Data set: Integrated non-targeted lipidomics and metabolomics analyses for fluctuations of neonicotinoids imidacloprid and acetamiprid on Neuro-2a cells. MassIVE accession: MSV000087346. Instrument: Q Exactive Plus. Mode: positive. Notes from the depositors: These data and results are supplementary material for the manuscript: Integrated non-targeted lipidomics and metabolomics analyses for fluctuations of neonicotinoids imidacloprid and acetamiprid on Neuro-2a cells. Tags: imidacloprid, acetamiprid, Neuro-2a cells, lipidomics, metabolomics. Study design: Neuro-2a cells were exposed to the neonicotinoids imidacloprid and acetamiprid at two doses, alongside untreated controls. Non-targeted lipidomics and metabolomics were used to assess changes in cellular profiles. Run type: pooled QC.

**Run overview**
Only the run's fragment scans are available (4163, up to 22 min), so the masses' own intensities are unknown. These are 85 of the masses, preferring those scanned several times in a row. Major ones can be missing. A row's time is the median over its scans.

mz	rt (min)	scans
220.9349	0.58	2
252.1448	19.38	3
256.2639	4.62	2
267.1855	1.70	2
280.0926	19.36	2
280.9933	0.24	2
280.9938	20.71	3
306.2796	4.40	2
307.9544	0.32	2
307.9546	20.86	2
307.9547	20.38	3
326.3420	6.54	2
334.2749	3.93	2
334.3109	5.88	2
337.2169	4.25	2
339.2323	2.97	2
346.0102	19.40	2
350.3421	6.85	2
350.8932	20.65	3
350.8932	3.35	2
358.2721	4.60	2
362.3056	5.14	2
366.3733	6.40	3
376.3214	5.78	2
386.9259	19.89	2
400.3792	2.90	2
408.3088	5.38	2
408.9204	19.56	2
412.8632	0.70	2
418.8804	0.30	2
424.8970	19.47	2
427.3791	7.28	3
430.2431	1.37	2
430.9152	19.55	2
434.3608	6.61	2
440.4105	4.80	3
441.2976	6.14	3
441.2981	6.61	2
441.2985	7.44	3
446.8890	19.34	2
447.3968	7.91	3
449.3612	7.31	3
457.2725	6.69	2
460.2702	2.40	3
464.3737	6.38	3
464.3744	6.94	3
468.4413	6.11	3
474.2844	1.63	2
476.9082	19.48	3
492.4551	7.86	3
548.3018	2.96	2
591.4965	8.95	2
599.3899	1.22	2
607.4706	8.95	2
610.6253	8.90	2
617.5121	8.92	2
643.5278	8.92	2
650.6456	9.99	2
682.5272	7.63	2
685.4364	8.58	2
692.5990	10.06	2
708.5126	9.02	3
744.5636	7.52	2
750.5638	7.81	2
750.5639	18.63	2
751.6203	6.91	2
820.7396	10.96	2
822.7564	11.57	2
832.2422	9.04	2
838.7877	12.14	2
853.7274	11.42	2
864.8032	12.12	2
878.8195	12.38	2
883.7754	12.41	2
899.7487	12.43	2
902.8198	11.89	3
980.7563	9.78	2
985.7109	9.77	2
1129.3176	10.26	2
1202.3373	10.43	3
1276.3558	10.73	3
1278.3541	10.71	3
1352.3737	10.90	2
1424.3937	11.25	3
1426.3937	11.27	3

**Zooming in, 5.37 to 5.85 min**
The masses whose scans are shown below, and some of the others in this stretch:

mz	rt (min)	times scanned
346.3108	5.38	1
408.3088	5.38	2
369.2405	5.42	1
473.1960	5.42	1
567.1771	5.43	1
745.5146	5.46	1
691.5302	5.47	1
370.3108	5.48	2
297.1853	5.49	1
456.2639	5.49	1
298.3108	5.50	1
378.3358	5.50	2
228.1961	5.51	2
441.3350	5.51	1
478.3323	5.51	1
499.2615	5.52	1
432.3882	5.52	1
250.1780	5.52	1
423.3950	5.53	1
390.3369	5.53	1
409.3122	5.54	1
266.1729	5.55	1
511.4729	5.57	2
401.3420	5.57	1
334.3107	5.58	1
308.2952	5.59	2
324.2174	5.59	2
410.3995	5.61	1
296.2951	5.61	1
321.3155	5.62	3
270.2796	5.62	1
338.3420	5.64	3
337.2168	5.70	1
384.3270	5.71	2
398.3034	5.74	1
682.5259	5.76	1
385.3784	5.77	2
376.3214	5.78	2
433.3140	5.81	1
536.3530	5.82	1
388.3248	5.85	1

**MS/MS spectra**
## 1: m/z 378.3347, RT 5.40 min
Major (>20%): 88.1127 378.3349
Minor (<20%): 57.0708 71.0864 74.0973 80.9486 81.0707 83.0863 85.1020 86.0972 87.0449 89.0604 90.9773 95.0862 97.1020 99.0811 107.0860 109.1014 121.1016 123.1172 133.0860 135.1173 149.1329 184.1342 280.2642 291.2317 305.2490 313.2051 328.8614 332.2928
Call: Ion formula probably C22H45NNaO2+. This ion alone may not settle the call.
Fragment ions:
- 57.0708 C4H9+
- 71.0864 C5H11+
- 74.0973 C4H12N+
- 81.0707 C6H9+
- 83.0863 C6H11+
- 85.1020 C6H13+
- 87.0449 C4H7O2+
- 88.1127 C5H14N+
- 95.0862 C7H11+
- 97.1020 C7H13+
- 99.0811 C6H11O+
- 109.1014 C8H13+
- 135.1173 C10H15+
- 280.2642 C18H34NO+
- 291.2317 C17H32NaO2+
- 332.2928 C20H39NNaO+
- 378.3349 C22H45NNaO2+ precursor

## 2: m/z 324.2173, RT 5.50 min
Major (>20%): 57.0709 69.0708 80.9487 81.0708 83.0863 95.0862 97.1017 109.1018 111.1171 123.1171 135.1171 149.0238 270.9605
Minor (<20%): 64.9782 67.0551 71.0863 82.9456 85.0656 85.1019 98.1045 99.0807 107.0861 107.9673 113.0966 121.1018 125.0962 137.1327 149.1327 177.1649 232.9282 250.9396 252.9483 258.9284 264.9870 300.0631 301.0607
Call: Ion formula probably C18H30NO4+.
Fragment ions:
- 57.0709 C4H9+
- 67.0551 C5H7+
- 69.0708 C5H9+
- 71.0863 C5H11+
- 81.0708 C6H9+
- 83.0863 C6H11+
- 85.0656 C5H9O+
- 85.1019 C6H13+
- 95.0862 C7H11+
- 97.1017 C7H13+
- 99.0807 C6H11O+
- 107.0861 C8H11+
- 109.1018 C8H13+
- 111.1171 C8H15+
- 113.0966 C7H13O+
- 121.1018 C9H13+
- 125.0962 C8H13O+
- 135.1171 C10H15+
- 137.1327 C10H17+
- 149.0238 C8H5O3+
- 149.1327 C11H17+
- 177.1649 C13H21+

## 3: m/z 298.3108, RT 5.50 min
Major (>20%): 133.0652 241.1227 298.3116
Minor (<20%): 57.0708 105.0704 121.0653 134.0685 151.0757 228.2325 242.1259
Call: Ion formula probably C19H40NO+.

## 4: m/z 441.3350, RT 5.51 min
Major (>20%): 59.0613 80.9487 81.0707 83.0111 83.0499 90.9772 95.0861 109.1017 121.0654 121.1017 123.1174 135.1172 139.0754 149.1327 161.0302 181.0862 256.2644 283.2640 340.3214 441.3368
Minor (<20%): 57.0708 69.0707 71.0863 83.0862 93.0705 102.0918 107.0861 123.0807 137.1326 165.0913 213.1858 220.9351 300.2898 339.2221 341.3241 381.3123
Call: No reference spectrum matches. Formula: undetermined. Small ions: 149.1327 C11H17+, 137.1326 C10H17+, 135.1172 C10H15+, 121.1017 C9H13+, 121.0654 C8H9O+, 109.1017 C8H13+, 107.0861 C8H11+, 102.0918 C5H12NO+, 95.0861 C7H11+, 93.0705 C7H9+, 83.0862 C6H11+, 83.0499 C5H7O+, 81.0707 C6H9+, 71.0863 C5H11+, 69.0707 C5H9+, 59.0613 C2H7N2+, 57.0708 C4H9+.

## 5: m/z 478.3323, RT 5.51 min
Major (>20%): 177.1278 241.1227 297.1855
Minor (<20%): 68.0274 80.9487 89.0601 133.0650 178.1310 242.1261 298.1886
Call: Tentatively Cc1cc(Cc2cc(C)cc(C(C)(C)C)c2O)c(O)c(Cc2cc(C)cc(C(C)(C)C)c2O)c1 or a related isomer (C31H40O3, [M+NH4]+). Class: Benzene and substituted derivatives.
Structure candidates for C31H40O3 [M+NH4]+, most likely first:
- 28% Cc1cc(Cc2cc(C)cc(C(C)(C)C)c2O)c(O)c(Cc2cc(C)cc(C(C)(C)C)c2O)c1
- 6% Cc1cc(Cc2cc(C)c(O)c(C(C)(C)C)c2)c(O)c(Cc2cc(C)c(O)c(C(C)(C)C)c2)c1 (in silico)
- 66% none of these
Fragment ions:
- 133.0650 C9H9O+
- 177.1278 C12H17O+
- 241.1227 C16H17O2+
- 297.1855 C20H25O2+

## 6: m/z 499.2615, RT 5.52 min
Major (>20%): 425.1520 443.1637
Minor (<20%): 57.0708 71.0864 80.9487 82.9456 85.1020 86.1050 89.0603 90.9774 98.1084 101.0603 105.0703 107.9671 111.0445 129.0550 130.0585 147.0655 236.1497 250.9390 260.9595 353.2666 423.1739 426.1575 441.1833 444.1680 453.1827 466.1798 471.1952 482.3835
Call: Elutes with scan 5, and together they fit one molecule, C31H40O3, as [M+NH4]+ there and [M+K]+ here. That would make the ion C31H40KO3+.

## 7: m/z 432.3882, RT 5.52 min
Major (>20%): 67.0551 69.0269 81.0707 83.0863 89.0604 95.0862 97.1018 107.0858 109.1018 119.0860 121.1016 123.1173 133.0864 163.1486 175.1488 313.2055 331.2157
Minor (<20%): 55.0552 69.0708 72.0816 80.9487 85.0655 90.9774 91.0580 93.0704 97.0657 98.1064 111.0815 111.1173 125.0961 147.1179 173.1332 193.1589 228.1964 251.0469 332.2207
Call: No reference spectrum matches. Formula: undetermined. Small ions: 173.1332 C13H17+, 163.1486 C12H19+, 147.1179 C11H15+, 133.0864 C6H13O3+, 121.1016 C9H13+, 119.0860 C9H11+, 111.1173 C8H15+, 111.0815 C7H11O+, 109.1018 C8H13+, 107.0858 C8H11+, 97.1018 C7H13+, 97.0657 C6H9O+, 95.0862 C7H11+, 93.0704 C7H9+, 89.0604 C4H9O2+, 85.0655 C5H9O+, 83.0863 C6H11+, 81.0707 C6H9+, 72.0816 C4H10N+, 69.0708 C5H9+, 67.0551 C5H7+, 55.0552 C4H7+. Commonly read as 133.0864 (polyethylene glycol unit), 89.0604 (polyethylene glycol unit), though other structures fit.

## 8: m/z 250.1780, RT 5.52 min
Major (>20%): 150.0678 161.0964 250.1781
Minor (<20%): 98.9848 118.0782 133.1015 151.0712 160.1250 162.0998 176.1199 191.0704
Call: The ion is C13H25NNaO2+. This ion alone may not settle the call. Much of the strong signal is not assigned to this ion.

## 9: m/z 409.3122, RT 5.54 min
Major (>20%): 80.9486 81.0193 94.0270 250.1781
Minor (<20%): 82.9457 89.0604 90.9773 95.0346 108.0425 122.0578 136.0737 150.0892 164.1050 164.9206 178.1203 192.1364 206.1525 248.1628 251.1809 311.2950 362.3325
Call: Ion formula probably C28H41O2+. The call may need more than this one scan. Much of the strong signal is not assigned to this ion.

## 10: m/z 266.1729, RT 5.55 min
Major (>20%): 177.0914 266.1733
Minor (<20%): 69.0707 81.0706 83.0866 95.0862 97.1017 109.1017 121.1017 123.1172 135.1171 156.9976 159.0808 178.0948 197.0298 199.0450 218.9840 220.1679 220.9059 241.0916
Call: The ion is C13H25NNaO3+. This ion alone may not settle the call. Much of the strong signal is not assigned to this ion.

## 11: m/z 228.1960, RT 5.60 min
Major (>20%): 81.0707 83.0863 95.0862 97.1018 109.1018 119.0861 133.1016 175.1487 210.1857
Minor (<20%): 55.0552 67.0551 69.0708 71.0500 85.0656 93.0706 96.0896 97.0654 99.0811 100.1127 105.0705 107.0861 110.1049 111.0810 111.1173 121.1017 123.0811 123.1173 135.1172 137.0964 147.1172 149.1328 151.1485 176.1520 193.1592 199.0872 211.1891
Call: The ion is C13H26NO2+. Class: Fatty Acyls.
Fragment ions:
- 55.0552 C4H7+
- 67.0551 C5H7+
- 69.0708 C5H9+
- 71.0500 C4H7O+
- 81.0707 C6H9+
- 83.0863 C6H11+
- 85.0656 C5H9O+
- 93.0706 C7H9+
- 95.0862 C7H11+
- 97.0654 C6H9O+
- 97.1018 C7H13+
- 99.0811 C6H11O+
- 100.1127 C6H14N+
- 105.0705 C8H9+
- 107.0861 C8H11+
- 109.1018 C8H13+
- 111.0810 C7H11O+
- 111.1173 C8H15+
- 119.0861 C9H11+
- 121.1017 C9H13+
- 123.0811 C8H11O+
- 133.1016 C10H13+
- 135.1172 C10H15+
- 147.1172 C11H15+
- 149.1328 C11H17+
- 151.1485 C11H19+
- 175.1487 C13H19+
- 193.1592 C13H21O+
- 210.1857 C13H24NO+

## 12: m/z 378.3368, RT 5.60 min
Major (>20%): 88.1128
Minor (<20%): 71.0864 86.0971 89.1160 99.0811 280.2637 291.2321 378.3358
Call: Ion C24H44NO2+, likely [M+H]+ of C24H43NO2; structure open. Class: Fatty Acyls.
Fragment ions:
- 71.0864 C5H11+
- 88.1128 C5H14N+
- 99.0811 C6H11O+
- 280.2637 C18H34NO+
- 291.2321 C19H31O2+
- 378.3358 C24H44NO2+ precursor

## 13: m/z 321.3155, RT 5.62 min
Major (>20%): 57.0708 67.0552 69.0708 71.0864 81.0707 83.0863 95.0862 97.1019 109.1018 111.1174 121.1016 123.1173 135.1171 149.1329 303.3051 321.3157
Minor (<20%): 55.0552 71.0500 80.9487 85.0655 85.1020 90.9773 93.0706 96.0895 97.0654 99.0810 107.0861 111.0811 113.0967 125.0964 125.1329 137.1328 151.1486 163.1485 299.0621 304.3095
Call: The ion is C22H41O+. Class: Fatty Acyls.
Fragment ions:
- 55.0552 C4H7+
- 57.0708 C4H9+
- 67.0552 C5H7+
- 69.0708 C5H9+
- 71.0500 C4H7O+
- 71.0864 C5H11+
- 81.0707 C6H9+
- 83.0863 C6H11+
- 85.0655 C5H9O+
- 85.1020 C6H13+
- 93.0706 C7H9+
- 95.0862 C7H11+
- 97.0654 C6H9O+
- 97.1019 C7H13+
- 99.0810 C6H11O+
- 107.0861 C8H11+
- 109.1018 C8H13+
- 111.0811 C7H11O+
- 111.1174 C8H15+
- 113.0967 C7H13O+
- 121.1016 C9H13+
- 125.0964 C8H13O+
- 125.1329 C9H17+
- 135.1171 C10H15+
- 137.1328 C10H17+
- 149.1329 C11H17+
- 151.1486 C11H19+
- 163.1485 C12H19+
- 303.3051 C22H39+
- 321.3157 C22H41O+ precursor

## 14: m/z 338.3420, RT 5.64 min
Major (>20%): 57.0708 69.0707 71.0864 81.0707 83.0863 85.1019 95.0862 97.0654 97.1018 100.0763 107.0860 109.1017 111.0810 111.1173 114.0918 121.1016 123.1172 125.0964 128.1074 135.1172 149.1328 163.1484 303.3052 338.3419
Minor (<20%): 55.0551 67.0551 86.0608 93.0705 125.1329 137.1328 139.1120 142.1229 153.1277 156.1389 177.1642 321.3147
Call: The ion is C22H44NO+. Class: Fatty Acyls.
Fragment ions:
- 55.0551 C4H7+
- 57.0708 C4H9+
- 67.0551 C5H7+
- 69.0707 C5H9+
- 71.0864 C5H11+
- 81.0707 C6H9+
- 83.0863 C6H11+
- 85.1019 C6H13+
- 86.0608 C4H8NO+
- 93.0705 C7H9+
- 95.0862 C7H11+
- 97.0654 C6H9O+
- 97.1018 C7H13+
- 100.0763 C5H10NO+
- 107.0860 C8H11+
- 109.1017 C8H13+
- 111.0810 C7H11O+
- 111.1173 C8H15+
- 114.0918 C6H12NO+
- 121.1016 C9H13+
- 125.0964 C8H13O+
- 125.1329 C9H17+
- 128.1074 C7H14NO+
- 135.1172 C10H15+
- 137.1328 C10H17+
- 139.1120 C9H15O+
- 142.1229 C8H16NO+
- 149.1328 C11H17+
- 153.1277 C10H17O+
- 156.1389 C9H18NO+
- 163.1484 C12H19+
- 177.1642 C13H21+
- 303.3052 C22H39+
- 338.3419 C22H44NO+ precursor

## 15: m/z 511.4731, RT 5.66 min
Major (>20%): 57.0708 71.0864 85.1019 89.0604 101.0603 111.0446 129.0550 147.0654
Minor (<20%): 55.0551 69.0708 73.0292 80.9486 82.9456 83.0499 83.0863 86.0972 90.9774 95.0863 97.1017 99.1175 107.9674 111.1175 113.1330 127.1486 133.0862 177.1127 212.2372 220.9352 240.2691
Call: The ion is C32H63O4+.
Fragment ions:
- 57.0708 C4H9+
- 71.0864 C5H11+
- 85.1019 C6H13+
- 99.1175 C7H15+
- 101.0603 C5H9O2+
- 111.0446 C6H7O2+
- 113.1330 C8H17+
- 129.0550 C6H9O3+
- 147.0654 C6H11O4+

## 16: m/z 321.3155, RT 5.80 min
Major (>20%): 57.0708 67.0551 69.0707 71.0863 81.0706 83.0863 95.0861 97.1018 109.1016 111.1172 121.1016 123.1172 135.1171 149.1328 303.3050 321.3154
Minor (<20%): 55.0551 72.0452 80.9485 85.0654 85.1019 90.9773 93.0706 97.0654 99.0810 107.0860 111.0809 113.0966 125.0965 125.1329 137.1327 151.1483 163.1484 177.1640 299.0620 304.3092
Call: The ion is C22H41O+. Class: Fatty Acyls.
Fragment ions:
- 55.0551 C4H7+
- 57.0708 C4H9+
- 67.0551 C5H7+
- 69.0707 C5H9+
- 71.0863 C5H11+
- 81.0706 C6H9+
- 83.0863 C6H11+
- 85.0654 C5H9O+
- 85.1019 C6H13+
- 93.0706 C7H9+
- 95.0861 C7H11+
- 97.0654 C6H9O+
- 97.1018 C7H13+
- 99.0810 C6H11O+
- 107.0860 C8H11+
- 109.1016 C8H13+
- 111.0809 C7H11O+
- 111.1172 C8H15+
- 113.0966 C7H13O+
- 121.1016 C9H13+
- 125.0965 C8H13O+
- 125.1329 C9H17+
- 135.1171 C10H15+
- 137.1327 C10H17+
- 149.1328 C11H17+
- 151.1483 C11H19+
- 163.1484 C12H19+
- 177.1640 C13H21+
- 303.3050 C22H39+
- 321.3154 C22H41O+ precursor

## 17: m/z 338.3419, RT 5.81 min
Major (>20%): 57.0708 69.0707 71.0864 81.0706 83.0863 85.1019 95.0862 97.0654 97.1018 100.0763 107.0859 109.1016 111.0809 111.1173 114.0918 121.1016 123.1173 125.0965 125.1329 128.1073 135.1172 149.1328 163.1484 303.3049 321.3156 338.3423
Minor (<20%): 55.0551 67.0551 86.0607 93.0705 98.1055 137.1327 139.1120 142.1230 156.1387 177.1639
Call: The ion is C22H44NO+. Class: Fatty Acyls.
Fragment ions:
- 55.0551 C4H7+
- 57.0708 C4H9+
- 67.0551 C5H7+
- 69.0707 C5H9+
- 71.0864 C5H11+
- 81.0706 C6H9+
- 83.0863 C6H11+
- 85.1019 C6H13+
- 86.0607 C4H8NO+
- 93.0705 C7H9+
- 95.0862 C7H11+
- 97.0654 C6H9O+
- 97.1018 C7H13+
- 100.0763 C5H10NO+
- 107.0859 C8H11+
- 109.1016 C8H13+
- 111.0809 C7H11O+
- 111.1173 C8H15+
- 114.0918 C6H12NO+
- 121.1016 C9H13+
- 125.0965 C8H13O+
- 125.1329 C9H17+
- 128.1073 C7H14NO+
- 135.1172 C10H15+
- 137.1327 C10H17+
- 139.1120 C9H15O+
- 142.1230 C8H16NO+
- 149.1328 C11H17+
- 156.1387 C9H18NO+
- 163.1484 C12H19+
- 177.1639 C13H21+
- 303.3049 C22H39+
- 321.3156 C22H41O+
- 338.3423 C22H44NO+ precursor

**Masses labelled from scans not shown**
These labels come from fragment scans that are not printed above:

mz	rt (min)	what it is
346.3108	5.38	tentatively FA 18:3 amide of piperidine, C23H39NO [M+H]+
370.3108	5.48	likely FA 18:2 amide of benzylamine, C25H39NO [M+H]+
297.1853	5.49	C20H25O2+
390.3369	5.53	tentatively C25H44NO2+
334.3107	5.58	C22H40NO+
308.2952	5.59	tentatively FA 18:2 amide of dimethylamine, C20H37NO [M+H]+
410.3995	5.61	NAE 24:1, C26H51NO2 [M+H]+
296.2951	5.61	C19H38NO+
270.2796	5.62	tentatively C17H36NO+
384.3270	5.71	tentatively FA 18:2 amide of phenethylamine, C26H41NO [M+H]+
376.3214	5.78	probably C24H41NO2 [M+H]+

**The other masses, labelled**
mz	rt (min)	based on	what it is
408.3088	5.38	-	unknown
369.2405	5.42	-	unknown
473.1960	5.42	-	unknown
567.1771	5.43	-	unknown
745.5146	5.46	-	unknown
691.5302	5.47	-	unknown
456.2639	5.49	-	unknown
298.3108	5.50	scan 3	tentatively C19H40NO+
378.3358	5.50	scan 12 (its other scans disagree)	probably C24H43NO2 [M+H]+
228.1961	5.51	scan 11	C13H26NO2+
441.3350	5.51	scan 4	unknown
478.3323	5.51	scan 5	tentatively Cc1cc(Cc2cc(C)cc(C(C)(C)C)c2O)c(O)c(Cc2cc(C)cc(C(C)(C)C)c2O)c1 or an isomer, C31H40O3 [M+NH4]+, usually a lab contaminant
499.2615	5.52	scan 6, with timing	probably [M+K]+ of the molecule that gives 478.3323 (C31H40O3), usually a lab contaminant
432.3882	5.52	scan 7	unknown
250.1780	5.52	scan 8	probably C13H25NNaO2+ (the spectrum may be mixed)
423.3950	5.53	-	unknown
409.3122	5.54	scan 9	tentatively C28H41O2+ (the spectrum may be mixed)
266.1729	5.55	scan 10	probably C13H25NNaO3+ (the spectrum may be mixed)
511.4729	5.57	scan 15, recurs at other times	C32H63O4+ (perhaps background, or a peak's tail)
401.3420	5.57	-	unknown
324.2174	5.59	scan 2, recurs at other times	tentatively C18H30NO4+ (perhaps background, or a peak's tail)
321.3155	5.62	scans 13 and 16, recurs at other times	C22H41O+ (perhaps background, or a peak's tail)
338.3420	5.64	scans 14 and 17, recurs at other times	C22H44NO+ (perhaps background, or a peak's tail)
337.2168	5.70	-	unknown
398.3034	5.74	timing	probably [M+Na]+ of the molecule that gives 376.3214 (C24H41NO2)
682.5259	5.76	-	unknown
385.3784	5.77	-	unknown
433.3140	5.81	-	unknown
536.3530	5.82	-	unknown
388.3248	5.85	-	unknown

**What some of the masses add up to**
- At 5.51 min, 2 masses probably come from one molecule, tentatively Cc1cc(Cc2cc(C)cc(C(C)(C)C)c2O)c(O)c(Cc2cc(C)cc(C(C)(C)C)c2O)c1 or an isomer (C31H40O3), usually a lab contaminant: 478.3323 [M+NH4]+ and 499.2615 [M+K]+.
- At 5.78 min, 2 masses probably come from one molecule, C24H41NO2: 376.3214 [M+H]+ and 398.3034 [M+Na]+.